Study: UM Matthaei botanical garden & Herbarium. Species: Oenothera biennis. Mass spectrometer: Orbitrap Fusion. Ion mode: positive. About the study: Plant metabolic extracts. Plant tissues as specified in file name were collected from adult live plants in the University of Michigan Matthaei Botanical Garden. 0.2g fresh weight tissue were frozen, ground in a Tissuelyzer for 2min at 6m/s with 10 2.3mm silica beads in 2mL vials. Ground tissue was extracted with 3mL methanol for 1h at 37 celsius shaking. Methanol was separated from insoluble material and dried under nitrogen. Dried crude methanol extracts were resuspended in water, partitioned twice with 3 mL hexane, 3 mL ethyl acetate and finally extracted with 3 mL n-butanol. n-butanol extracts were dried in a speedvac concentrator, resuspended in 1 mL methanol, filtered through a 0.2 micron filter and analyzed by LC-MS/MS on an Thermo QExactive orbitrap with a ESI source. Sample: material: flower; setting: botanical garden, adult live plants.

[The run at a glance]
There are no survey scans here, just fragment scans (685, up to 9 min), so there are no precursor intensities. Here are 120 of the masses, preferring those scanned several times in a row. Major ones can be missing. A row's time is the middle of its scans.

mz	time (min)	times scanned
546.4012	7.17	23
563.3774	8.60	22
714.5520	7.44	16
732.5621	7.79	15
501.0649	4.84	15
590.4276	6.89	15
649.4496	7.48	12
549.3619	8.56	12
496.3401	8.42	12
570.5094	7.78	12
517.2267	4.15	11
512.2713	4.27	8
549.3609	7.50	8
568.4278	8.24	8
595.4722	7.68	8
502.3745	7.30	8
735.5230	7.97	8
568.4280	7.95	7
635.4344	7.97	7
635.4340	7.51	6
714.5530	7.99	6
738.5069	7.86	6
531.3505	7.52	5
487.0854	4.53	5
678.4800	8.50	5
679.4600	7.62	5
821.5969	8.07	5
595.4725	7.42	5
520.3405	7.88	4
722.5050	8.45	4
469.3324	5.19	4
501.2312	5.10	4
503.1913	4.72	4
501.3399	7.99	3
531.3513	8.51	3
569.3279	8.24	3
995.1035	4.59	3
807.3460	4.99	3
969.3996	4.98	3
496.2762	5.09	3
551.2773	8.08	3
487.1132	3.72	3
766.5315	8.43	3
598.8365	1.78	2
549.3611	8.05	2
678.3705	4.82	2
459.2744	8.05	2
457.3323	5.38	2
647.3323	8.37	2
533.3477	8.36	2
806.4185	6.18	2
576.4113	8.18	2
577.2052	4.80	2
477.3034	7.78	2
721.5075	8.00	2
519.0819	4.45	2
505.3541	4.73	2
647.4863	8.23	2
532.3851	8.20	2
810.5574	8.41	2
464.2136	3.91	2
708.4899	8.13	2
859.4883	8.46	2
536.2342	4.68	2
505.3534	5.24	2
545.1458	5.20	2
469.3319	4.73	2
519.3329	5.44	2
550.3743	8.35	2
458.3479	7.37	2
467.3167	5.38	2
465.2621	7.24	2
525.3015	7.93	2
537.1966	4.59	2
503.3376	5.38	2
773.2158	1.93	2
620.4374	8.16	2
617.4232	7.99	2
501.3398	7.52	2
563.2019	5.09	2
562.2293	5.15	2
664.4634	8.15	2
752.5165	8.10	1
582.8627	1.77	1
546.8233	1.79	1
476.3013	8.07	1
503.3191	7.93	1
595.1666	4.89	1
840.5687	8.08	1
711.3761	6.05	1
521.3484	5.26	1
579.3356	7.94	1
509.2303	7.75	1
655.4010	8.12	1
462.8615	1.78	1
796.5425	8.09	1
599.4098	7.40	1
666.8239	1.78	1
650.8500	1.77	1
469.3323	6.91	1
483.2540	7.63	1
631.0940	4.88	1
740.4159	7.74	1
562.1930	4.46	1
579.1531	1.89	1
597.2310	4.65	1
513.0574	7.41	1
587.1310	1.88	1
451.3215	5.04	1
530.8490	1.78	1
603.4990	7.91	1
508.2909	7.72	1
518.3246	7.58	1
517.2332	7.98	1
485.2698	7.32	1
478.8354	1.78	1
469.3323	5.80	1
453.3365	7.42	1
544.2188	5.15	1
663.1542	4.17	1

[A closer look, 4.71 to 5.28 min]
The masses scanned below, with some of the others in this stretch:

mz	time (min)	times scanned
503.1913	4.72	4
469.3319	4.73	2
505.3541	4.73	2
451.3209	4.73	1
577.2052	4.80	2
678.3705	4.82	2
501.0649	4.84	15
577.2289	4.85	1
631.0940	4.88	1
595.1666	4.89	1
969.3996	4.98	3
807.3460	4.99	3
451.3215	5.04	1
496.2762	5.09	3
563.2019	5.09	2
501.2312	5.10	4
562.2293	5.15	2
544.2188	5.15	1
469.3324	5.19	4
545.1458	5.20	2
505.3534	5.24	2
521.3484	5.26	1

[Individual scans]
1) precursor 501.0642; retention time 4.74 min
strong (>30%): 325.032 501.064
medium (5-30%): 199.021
The ion is C21H18NaO13+.
Assigned peaks: 199.021 C6H8NaO6+; 325.032 C15H10NaO7+; 501.064 precursor

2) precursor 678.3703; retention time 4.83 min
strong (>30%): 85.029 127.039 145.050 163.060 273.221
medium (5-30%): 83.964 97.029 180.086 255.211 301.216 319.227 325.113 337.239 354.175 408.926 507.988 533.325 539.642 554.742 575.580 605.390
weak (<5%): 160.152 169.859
C32H56NO14+; most likely C32H52O14 as [M+NH4]+. No structure assigned.
Assigned peaks: 85.029 C4H5O2+; 97.029 C5H5O2+; 127.039 C6H7O3+; 145.050 C6H9O4+; 163.060 C6H11O5+; 180.086 C6H14NO5+; 255.211 C19H27+; 273.221 C19H29O+; 301.216 C20H29O2+; 319.227 C20H31O3+; 325.113 C12H21O10+; 337.239 C20H33O4+; 354.175 C14H28NO9+
Chance of each structure for C32H52O14 [M+NH4]+: CC1(C(=O)OC2OC(COC3OC(CO)C(O)C(O)C3O)C(O)C(O)C2O)CCCC2(C)C3CCC4CC3(CCC12)CC4(O)CO 23%; CC1(C(=O)OC2OC(CO)C(O)C(O)C2OC2OC(CO)C(O)C(O)C2O)CCCC2(C)C3CCC4CC3(CCC12)CC4(O)CO (in silico) 7%; CC1(C(=O)OC2OC(CO)C(O)C(O)C2O)CCCC2(C)C3CCC4CC3(CCC12)CC4(CO)OC1OC(CO)C(O)C(O)C1O 4%; not listed 66%

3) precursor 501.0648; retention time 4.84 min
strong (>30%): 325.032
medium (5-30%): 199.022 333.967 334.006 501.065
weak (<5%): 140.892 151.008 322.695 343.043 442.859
The ion is C21H18NaO13+.
Assigned peaks: 199.022 C6H8NaO6+; 325.032 C15H10NaO7+; 343.043 C15H12NaO8+; 501.065 precursor

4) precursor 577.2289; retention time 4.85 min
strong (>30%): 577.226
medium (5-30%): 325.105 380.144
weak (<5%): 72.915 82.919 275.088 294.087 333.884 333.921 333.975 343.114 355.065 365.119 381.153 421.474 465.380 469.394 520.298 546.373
Best ion formula, uncertain: C29H37O12+. This scan alone may not settle the call.

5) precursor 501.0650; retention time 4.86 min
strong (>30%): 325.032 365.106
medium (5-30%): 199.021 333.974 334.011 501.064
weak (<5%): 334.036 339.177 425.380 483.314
C21H18NaO13+; most likely C21H18O13 as [M+Na]+. No structure assigned.
Assigned peaks: 199.021 C6H8NaO6+; 325.032 C15H10NaO7+; 501.064 precursor
Chance of each structure for C21H18O13 [M+Na]+: Quercetin-3-O-glucuronide, O=C(O)C1OC(Oc2c(-c3ccc(O)c(O)c3)oc3cc(O)cc(O)c3c2=O)C(O)C(O)C1O 16%; O=C(O)C1OC(Oc2cc(O)cc3oc(-c4ccc(O)c(O)c4)c(O)c(=O)c23)C(O)C(O)C1O 6%; not listed 78%

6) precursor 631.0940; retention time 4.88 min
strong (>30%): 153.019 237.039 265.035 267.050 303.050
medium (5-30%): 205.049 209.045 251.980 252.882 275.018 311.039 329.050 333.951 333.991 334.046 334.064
Tentatively O=C(OC1C(Oc2c(-c3ccc(O)c(O)c3)oc3cc(O)cc(O)c3c2=O)OC(C(=O)O)C(O)C1O)c1cc(O)c(O)c(O)c1 or a related isomer (C28H22O17, [M+H]+). Class: Flavonoids.
Assigned peaks: 153.019 C7H5O4+; 205.049 C11H9O4+; 209.045 C10H9O5+; 237.039 C11H9O6+; 265.035 C12H9O7+; 267.050 C12H11O7+; 275.018 C13H7O7+; 303.050 C15H11O7+; 311.039 C13H11O9+; 329.050 C13H13O10+
Chance of each structure for C28H22O17 [M+H]+: O=C(OC1C(Oc2c(-c3ccc(O)c(O)c3)oc3cc(O)cc(O)c3c2=O)OC(C(=O)O)C(O)C1O)c1cc(O)c(O)c(O)c1 35%; not listed 65%

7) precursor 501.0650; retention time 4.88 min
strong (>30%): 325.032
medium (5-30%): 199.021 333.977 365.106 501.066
C21H18NaO13+; most likely C21H18O13 as [M+Na]+. No structure assigned.
Assigned peaks: 199.021 C6H8NaO6+; 325.032 C15H10NaO7+; 333.977 C8H7NaO13+•; 501.066 precursor
Chance of each structure for C21H18O13 [M+Na]+: Quercetin-3-O-glucuronide, O=C(O)C1OC(Oc2c(-c3ccc(O)c(O)c3)oc3cc(O)cc(O)c3c2=O)C(O)C(O)C1O 16%; O=C(O)C1OC(Oc2cc(O)cc3oc(-c4ccc(O)c(O)c4)c(O)c(=O)c23)C(O)C(O)C1O 6%; not listed 78%

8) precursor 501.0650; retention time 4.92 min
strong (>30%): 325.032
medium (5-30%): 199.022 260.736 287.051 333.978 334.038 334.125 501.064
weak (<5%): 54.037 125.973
C21H18NaO13+; most likely C21H18O13 as [M+Na]+. No structure assigned.
Assigned peaks: 199.022 C6H8NaO6+; 325.032 C15H10NaO7+; 333.978 C8H7NaO13+•; 501.064 precursor
Chance of each structure for C21H18O13 [M+Na]+: Quercetin-3-O-glucuronide, O=C(O)C1OC(Oc2c(-c3ccc(O)c(O)c3)oc3cc(O)cc(O)c3c2=O)C(O)C(O)C1O 16%; O=C(O)C1OC(Oc2cc(O)cc3oc(-c4ccc(O)c(O)c4)c(O)c(=O)c23)C(O)C(O)C1O 6%; not listed 78%

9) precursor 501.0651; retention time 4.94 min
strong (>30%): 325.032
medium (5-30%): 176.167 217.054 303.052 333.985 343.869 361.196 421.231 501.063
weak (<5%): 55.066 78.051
C21H18NaO13+; most likely C21H18O13 as [M+Na]+. No structure assigned. This scan alone may not settle the call.
Assigned peaks: 303.052 C15H11O7+; 325.032 C15H10NaO7+; 501.063 precursor
Chance of each structure for C21H18O13 [M+Na]+: Quercetin-3-O-glucuronide, O=C(O)C1OC(Oc2c(-c3ccc(O)c(O)c3)oc3cc(O)cc(O)c3c2=O)C(O)C(O)C1O 14%; O=C(O)C1OC(Oc2cc(O)cc3oc(-c4ccc(O)c(O)c4)c(O)c(=O)c23)C(O)C(O)C1O 6%; not listed 80%

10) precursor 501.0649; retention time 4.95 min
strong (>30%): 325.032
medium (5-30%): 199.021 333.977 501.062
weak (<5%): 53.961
C21H18NaO13+; most likely C21H18O13 as [M+Na]+. No structure assigned.
Assigned peaks: 199.021 C6H8NaO6+; 325.032 C15H10NaO7+; 333.977 C8H7NaO13+•; 501.062 precursor
Chance of each structure for C21H18O13 [M+Na]+: Quercetin-3-O-glucuronide, O=C(O)C1OC(Oc2c(-c3ccc(O)c(O)c3)oc3cc(O)cc(O)c3c2=O)C(O)C(O)C1O 16%; O=C(O)C1OC(Oc2cc(O)cc3oc(-c4ccc(O)c(O)c4)c(O)c(=O)c23)C(O)C(O)C1O 6%; not listed 78%

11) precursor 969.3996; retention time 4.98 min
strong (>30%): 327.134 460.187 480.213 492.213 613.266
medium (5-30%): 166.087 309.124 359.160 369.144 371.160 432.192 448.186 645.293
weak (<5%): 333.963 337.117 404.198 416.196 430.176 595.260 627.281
C47H61N4O18+; most likely C47H60N4O18 as [M+H]+. No structure assigned.
Assigned peaks: 166.087 C9H12NO2+; 309.124 C18H17N2O3+; 327.134 C18H19N2O4+; 359.160 C19H23N2O5+; 369.144 C20H21N2O5+; 371.160 C20H23N2O5+; 432.192 C25H26N3O4+; 448.186 C25H26N3O5+; 460.187 C26H26N3O5+; 480.213 C26H30N3O6+; 492.213 C27H30N3O6+; 645.293 C35H41N4O8+
Chance of each structure for C47H60N4O18 [M+H]+: C=CC1=C(C)C(Cc2[nH]c(C3c4[nH]c(Cc5[nH]c(C=O)c(C)c5CCOC5OC(COC6OC(CO)C(O)C(O)C6O)C(O)C(O)C5O)c(C)c4C(=O)C3C(=O)OC)c(CCC(=O)O)c2C)NC1=O (in silico) 4%; C=CC1=C(C)C(Cc2[nH]c(C3c4[nH]c(Cc5[nH]c(C=O)c(C)c5CCOC5OC(CO)C(O)C(O)C5OC5OC(CO)C(O)C(O)C5O)c(C)c4C(=O)C3C(=O)OC)c(CCC(=O)O)c2C)NC1=O (in silico) 3%; C=CC1=C(C)C(Cc2[nH]c(C3c4[nH]c(Cc5[nH]c(C=O)c(C)c5CCOC5OC(CO)C(O)C(O)C5O)c(C)c4C(=O)C3C(=O)OC)c(CCC(=O)OC3OC(CO)C(O)C(O)C3O)c2C)NC1=O (in silico) 3%; not listed 90%

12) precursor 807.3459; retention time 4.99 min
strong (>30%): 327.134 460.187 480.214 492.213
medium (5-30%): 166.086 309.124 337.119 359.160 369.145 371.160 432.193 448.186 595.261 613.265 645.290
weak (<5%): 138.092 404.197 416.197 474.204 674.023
Tentatively C=CC1=C(C)C(Cc2[nH]c(C3c4[nH]c(Cc5[nH]c(C=O)c(C)c5CCOC5OC(CO)C(O)C(O)C5O)c(C)c4C(=O)C3C(=O)OC)c(CCC(=O)O)c2C)NC1=O or a related isomer (C41H50N4O13, [M+H]+). Class: Tetrapyrroles and derivatives.
Assigned peaks: 166.086 C9H12NO2+; 309.124 C18H17N2O3+; 327.134 C18H19N2O4+; 359.160 C19H23N2O5+; 369.145 C20H21N2O5+; 371.160 C20H23N2O5+; 404.197 C24H26N3O3+; 432.193 C25H26N3O4+; 448.186 C25H26N3O5+; 460.187 C26H26N3O5+; 480.214 C26H30N3O6+; 492.213 C27H30N3O6+
Chance of each structure for C41H50N4O13 [M+H]+: C=CC1=C(C)C(Cc2[nH]c(C3c4[nH]c(Cc5[nH]c(C=O)c(C)c5CCOC5OC(CO)C(O)C(O)C5O)c(C)c4C(=O)C3C(=O)OC)c(CCC(=O)O)c2C)NC1=O 36%; not listed 64%

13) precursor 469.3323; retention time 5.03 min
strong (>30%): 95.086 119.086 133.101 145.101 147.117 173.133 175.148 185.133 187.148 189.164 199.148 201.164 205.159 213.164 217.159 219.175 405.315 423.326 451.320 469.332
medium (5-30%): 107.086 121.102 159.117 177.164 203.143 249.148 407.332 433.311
Level 3: related to the [M+H]+ ion of a known compound, C=C(C)C1CCC2(C(=O)O)CCC3(C)C(CCC4C5(C)CCC(=O)C(C)(C)C5C(O)CC43C)C12, with -H2 (-2.0157 Da). So [M+H]+ of C30H44O4. The scaffold is a hypothesis.
Assigned peaks: 95.086 C7H11+; 107.086 C8H11+; 119.086 C9H11+; 121.102 C9H13+; 133.101 C10H13+; 145.101 C11H13+; 147.117 C11H15+; 159.117 C12H15+; 173.133 C13H17+; 175.148 C13H19+; 177.164 C13H21+; 185.133 C14H17+; 187.148 C14H19+; 189.164 C14H21+; 199.148 C15H19+; 201.164 C15H21+; 203.143 C14H19O+; 205.159 C14H21O+; 213.164 C16H21+; 217.159 C15H21O+; 219.175 C15H23O+; 405.315 C29H41O+ (CH2O2 + H2O lost); 407.332 C29H43O+ (CH2O3 lost); 433.311 C30H41O2+ (2 H2O lost); 451.320 C30H43O3+ (H2O lost); 469.332 precursor

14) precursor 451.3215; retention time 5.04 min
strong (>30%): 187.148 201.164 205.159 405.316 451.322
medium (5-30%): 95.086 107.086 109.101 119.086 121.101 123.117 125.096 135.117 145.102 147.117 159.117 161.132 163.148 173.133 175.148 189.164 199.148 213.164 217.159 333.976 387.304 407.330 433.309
The ion is C30H43O3+. Class: Prenol lipids.
Assigned peaks: 95.086 C7H11+; 107.086 C8H11+; 109.101 C8H13+; 119.086 C9H11+; 121.101 C9H13+; 123.117 C9H15+; 125.096 C8H13O+; 135.117 C10H15+; 145.102 C11H13+; 147.117 C11H15+; 159.117 C12H15+; 161.132 C12H17+; 163.148 C12H19+; 173.133 C13H17+; 175.148 C13H19+; 187.148 C14H19+; 189.164 C14H21+; 199.148 C15H19+; 201.164 C15H21+; 205.159 C14H21O+; 213.164 C16H21+; 217.159 C15H21O+; 387.304 C29H39+ (CH2O2 + H2O lost); 405.316 C29H41O+ (CH2O2 lost); 407.330 C29H43O+ (CO2 lost); 433.309 C30H41O2+ (H2O lost); 451.322 precursor

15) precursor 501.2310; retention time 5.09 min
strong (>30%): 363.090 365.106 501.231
C22H38NaO11+; most likely C22H38O11 as [M+Na]+. No structure assigned.
Assigned peaks: 363.090 C12H20NaO11+; 365.106 C12H22NaO11+; 501.231 precursor
Chance of each structure for C22H38O11 [M+Na]+: C=CC(C)(CCC=C(C)C)OC1OC(COC2OC(CO)C(O)C(O)C2O)C(O)C(O)C1O (in silico) 15%; C=CC(C)(CCC=C(C)C)OC1OC(CO)C(OC2OC(CO)C(O)C(O)C2O)C(O)C1O 7%; Jasminoside N, CC(C)=CCCC(C)=CCOC1OC(COC2OC(CO)C(O)C(O)C2O)C(O)C(O)C1O 5%; not listed 73%

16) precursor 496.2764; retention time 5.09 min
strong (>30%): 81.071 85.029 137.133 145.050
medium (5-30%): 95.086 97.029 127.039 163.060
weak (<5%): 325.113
Comes out with scan 15, and the two masses fit one molecule, C22H38O11, as [M+Na]+ there and [M+NH4]+ here. Tentatively Jasminoside N, CC(C)=CCCC(C)=CCOC1OC(COC2OC(CO)C(O)C(O)C2O)C(O)C(O)C1O or a related isomer (C22H38O11, [M+NH4]+).
Assigned peaks: 81.071 C6H9+; 85.029 C4H5O2+; 95.086 C7H11+; 97.029 C5H5O2+; 127.039 C6H7O3+; 137.133 C10H17+; 145.050 C6H9O4+; 163.060 C6H11O5+
Chance of each structure for C22H38O11 [M+NH4]+: Jasminoside N, CC(C)=CCCC(C)=CCOC1OC(COC2OC(CO)C(O)C(O)C2O)C(O)C(O)C1O 12%; C=CC(C)(CCC=C(C)C)OC1OC(CO)C(OC2OC(CO)C(O)C(O)C2O)C(O)C1O 9%; CC(C)=CCCC(C)=CCOC1OC(CO)C(OC2OC(CO)C(O)C(O)C2O)C(O)C1O 6%; C=CC(C)(CCC=C(C)C)OC1OC(COC2OC(CO)C(O)C(O)C2O)C(O)C(O)C1O (in silico) 3%; not listed 70%

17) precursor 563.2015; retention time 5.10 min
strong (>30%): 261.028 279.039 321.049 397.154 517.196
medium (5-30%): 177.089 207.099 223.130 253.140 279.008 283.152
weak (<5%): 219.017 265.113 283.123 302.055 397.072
Tentative formulas, best first: C26H37NaO10P+, score 0.09. Losses from the precursor: CH2O2 to 517.196.

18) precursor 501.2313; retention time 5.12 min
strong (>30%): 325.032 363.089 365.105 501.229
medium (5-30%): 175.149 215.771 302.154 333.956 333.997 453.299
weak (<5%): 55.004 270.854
Comes out with scan 16, and the two masses fit one molecule, C22H38O11, as [M+NH4]+ there and [M+Na]+ here. The ion is then C22H38NaO11+.
Assigned peaks: 363.089 C12H20NaO11+; 365.105 C12H22NaO11+; 501.229 precursor

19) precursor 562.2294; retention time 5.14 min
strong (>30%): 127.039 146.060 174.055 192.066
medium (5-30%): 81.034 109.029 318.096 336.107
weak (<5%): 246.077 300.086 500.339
C28H36NO11+; most likely C28H35NO11 as [M+H]+. No structure assigned.
Assigned peaks: 81.034 C5H5O+; 109.029 C6H5O2+; 127.039 C6H7O3+; 146.060 C9H8NO+; 174.055 C10H8NO2+; 192.066 C10H10NO3+; 300.086 C16H14NO5+; 318.096 C16H16NO6+; 336.107 C16H18NO7+
Chance of each structure for C28H35NO11 [M+H]+: O=C(O)CC1CCC(=O)C1CC=CCCOC1OC(COC(=O)CC2C(=O)Nc3ccccc32)C(O)C(O)C1O (in silico) 12%; not listed 88%

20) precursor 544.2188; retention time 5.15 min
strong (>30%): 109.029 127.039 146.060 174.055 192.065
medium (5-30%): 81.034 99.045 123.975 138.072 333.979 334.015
Appears at about the same time as scan 19, and the two masses fit one molecule, C28H35NO11, as [M+H]+ there and [M+H-H2O]+ here. Going by this scan only: Tentative formulas, best first: C28H34NO10+, score 0.69. Under C28H34NO10+: fragment formulas: 192.065 C10H10NO3+, 174.055 C10H8NO2+, 146.060 C9H8NO+, 127.039 C6H7O3+, 109.029 C6H5O2+, 99.045 C5H7O2+, 81.034 C5H5O+.

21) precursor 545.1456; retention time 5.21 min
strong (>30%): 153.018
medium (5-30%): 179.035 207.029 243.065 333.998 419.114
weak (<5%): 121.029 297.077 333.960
C30H25O10+; most likely C30H24O10 as [M+H]+. No structure assigned.
Assigned peaks: 121.029 C7H5O2+; 153.018 C7H5O4+; 179.035 C9H7O4+; 207.029 C10H7O5+; 243.065 C14H11O4+; 419.114 C24H19O7+

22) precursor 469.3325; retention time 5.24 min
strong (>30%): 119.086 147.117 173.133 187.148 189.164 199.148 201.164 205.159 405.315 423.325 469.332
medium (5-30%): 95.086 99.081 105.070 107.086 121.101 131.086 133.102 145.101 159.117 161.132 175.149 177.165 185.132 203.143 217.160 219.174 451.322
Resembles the [M+H]+ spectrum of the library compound (C=C(C)C1CCC2(C(=O)O)CCC3(C)C(CCC4C5(C)CCC(=O)C(C)(C)C5C(O)CC43C)C12, m/z 471.3469); the precursor differs by -H2. Formula C30H44O4, [M+H]+. The link is tentative.
Assigned peaks: 95.086 C7H11+; 105.070 C8H9+; 107.086 C8H11+; 119.086 C9H11+; 121.101 C9H13+; 131.086 C10H11+; 133.102 C10H13+; 145.101 C11H13+; 147.117 C11H15+; 159.117 C12H15+; 161.132 C12H17+; 173.133 C13H17+; 175.149 C13H19+; 177.165 C13H21+; 185.132 C14H17+; 187.148 C14H19+; 189.164 C14H21+; 199.148 C15H19+; 201.164 C15H21+; 203.143 C14H19O+; 205.159 C14H21O+; 217.160 C15H21O+; 219.174 C15H23O+; 405.315 C29H41O+ (CH2O2 + H2O lost); 451.322 C30H43O3+ (H2O lost); 469.332 precursor

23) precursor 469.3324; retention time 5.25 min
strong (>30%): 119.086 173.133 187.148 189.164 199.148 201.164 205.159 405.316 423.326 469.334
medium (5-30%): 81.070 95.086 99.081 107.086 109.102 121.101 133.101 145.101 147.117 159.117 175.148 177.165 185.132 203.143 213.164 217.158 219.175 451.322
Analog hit: a known compound | C=C(C)C1CCC2(C(=O)O)CCC3(C)C(CCC4C5(C)CCC(=O)C(C)(C)C5C(O)CC43C)C12 | [M+H]+ | delta -2.0157 | -H2. So [M+H]+ of C30H44O4. The link is tentative.
Assigned peaks: 81.070 C6H9+; 95.086 C7H11+; 107.086 C8H11+; 109.102 C8H13+; 119.086 C9H11+; 121.101 C9H13+; 133.101 C10H13+; 145.101 C11H13+; 147.117 C11H15+; 159.117 C12H15+; 173.133 C13H17+; 175.148 C13H19+; 177.165 C13H21+; 185.132 C14H17+; 187.148 C14H19+; 189.164 C14H21+; 199.148 C15H19+; 201.164 C15H21+; 203.143 C14H19O+; 205.159 C14H21O+; 213.164 C16H21+; 217.158 C15H21O+; 219.175 C15H23O+; 405.316 C29H41O+ (CH2O2 + H2O lost); 451.322 C30H43O3+ (H2O lost); 469.334 precursor

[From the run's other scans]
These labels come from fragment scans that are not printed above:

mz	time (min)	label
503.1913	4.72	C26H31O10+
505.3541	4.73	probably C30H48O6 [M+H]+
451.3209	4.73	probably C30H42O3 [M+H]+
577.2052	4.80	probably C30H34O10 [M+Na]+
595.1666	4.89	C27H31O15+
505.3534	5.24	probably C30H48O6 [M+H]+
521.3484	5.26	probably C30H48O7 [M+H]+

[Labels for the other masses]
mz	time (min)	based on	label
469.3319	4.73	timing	probably [M+H-2H2O]+ of the molecule that gives 505.3541 (C30H48O6)
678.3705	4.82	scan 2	probably C32H52O14 [M+NH4]+
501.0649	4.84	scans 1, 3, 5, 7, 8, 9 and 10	probably C21H18O13 [M+Na]+
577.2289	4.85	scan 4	tentatively C29H37O12+
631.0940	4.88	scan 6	tentatively O=C(OC1C(Oc2c(-c3ccc(O)c(O)c3)oc3cc(O)cc(O)c3c2=O)OC(C(=O)O)C(O)C1O)c1cc(O)c(O)c(O)c1 or an isomer, C28H22O17 [M+H]+
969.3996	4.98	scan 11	probably C47H60N4O18 [M+H]+
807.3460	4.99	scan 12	tentatively C=CC1=C(C)C(Cc2[nH]c(C3c4[nH]c(Cc5[nH]c(C=O)c(C)c5CCOC5OC(CO)C(O)C(O)C5O)c(C)c4C(=O)C3C(=O)OC)c(CCC(=O)O)c2C)NC1=O or an isomer, C41H50N4O13 [M+H]+
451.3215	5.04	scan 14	C30H43O3+
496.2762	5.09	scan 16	tentatively Jasminoside N or an isomer, C22H38O11 [M+NH4]+
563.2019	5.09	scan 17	unassigned
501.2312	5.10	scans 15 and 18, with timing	probably [M+Na]+ of the molecule that gives 496.2762 (tentatively Jasminoside N or an isomer)
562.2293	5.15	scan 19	probably C28H35NO11 [M+H]+
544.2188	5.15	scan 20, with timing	probably [M+H-H2O]+ of the molecule that gives 562.2293 (C28H35NO11)
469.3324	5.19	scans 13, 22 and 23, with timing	probably [M+H-2H2O]+ of the molecule that gives 505.3534 (C30H48O6)
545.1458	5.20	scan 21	probably C30H24O10 [M+H]+

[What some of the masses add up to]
- At 4.73 min, 2 masses probably come from one molecule, C30H48O6: 505.3541 [M+H]+ and 469.3319 [M+H-2H2O]+.
- At 5.09 min, 2 masses probably come from one molecule, tentatively Jasminoside N or an isomer (C22H38O11): 496.2762 [M+NH4]+ and 501.2312 [M+Na]+.
- At 5.15 min, 2 masses probably come from one molecule, C28H35NO11: 562.2293 [M+H]+ and 544.2188 [M+H-H2O]+.
- At 5.24 min, 2 masses probably come from one molecule, C30H48O6: 505.3534 [M+H]+ and 469.3324 [M+H-2H2O]+.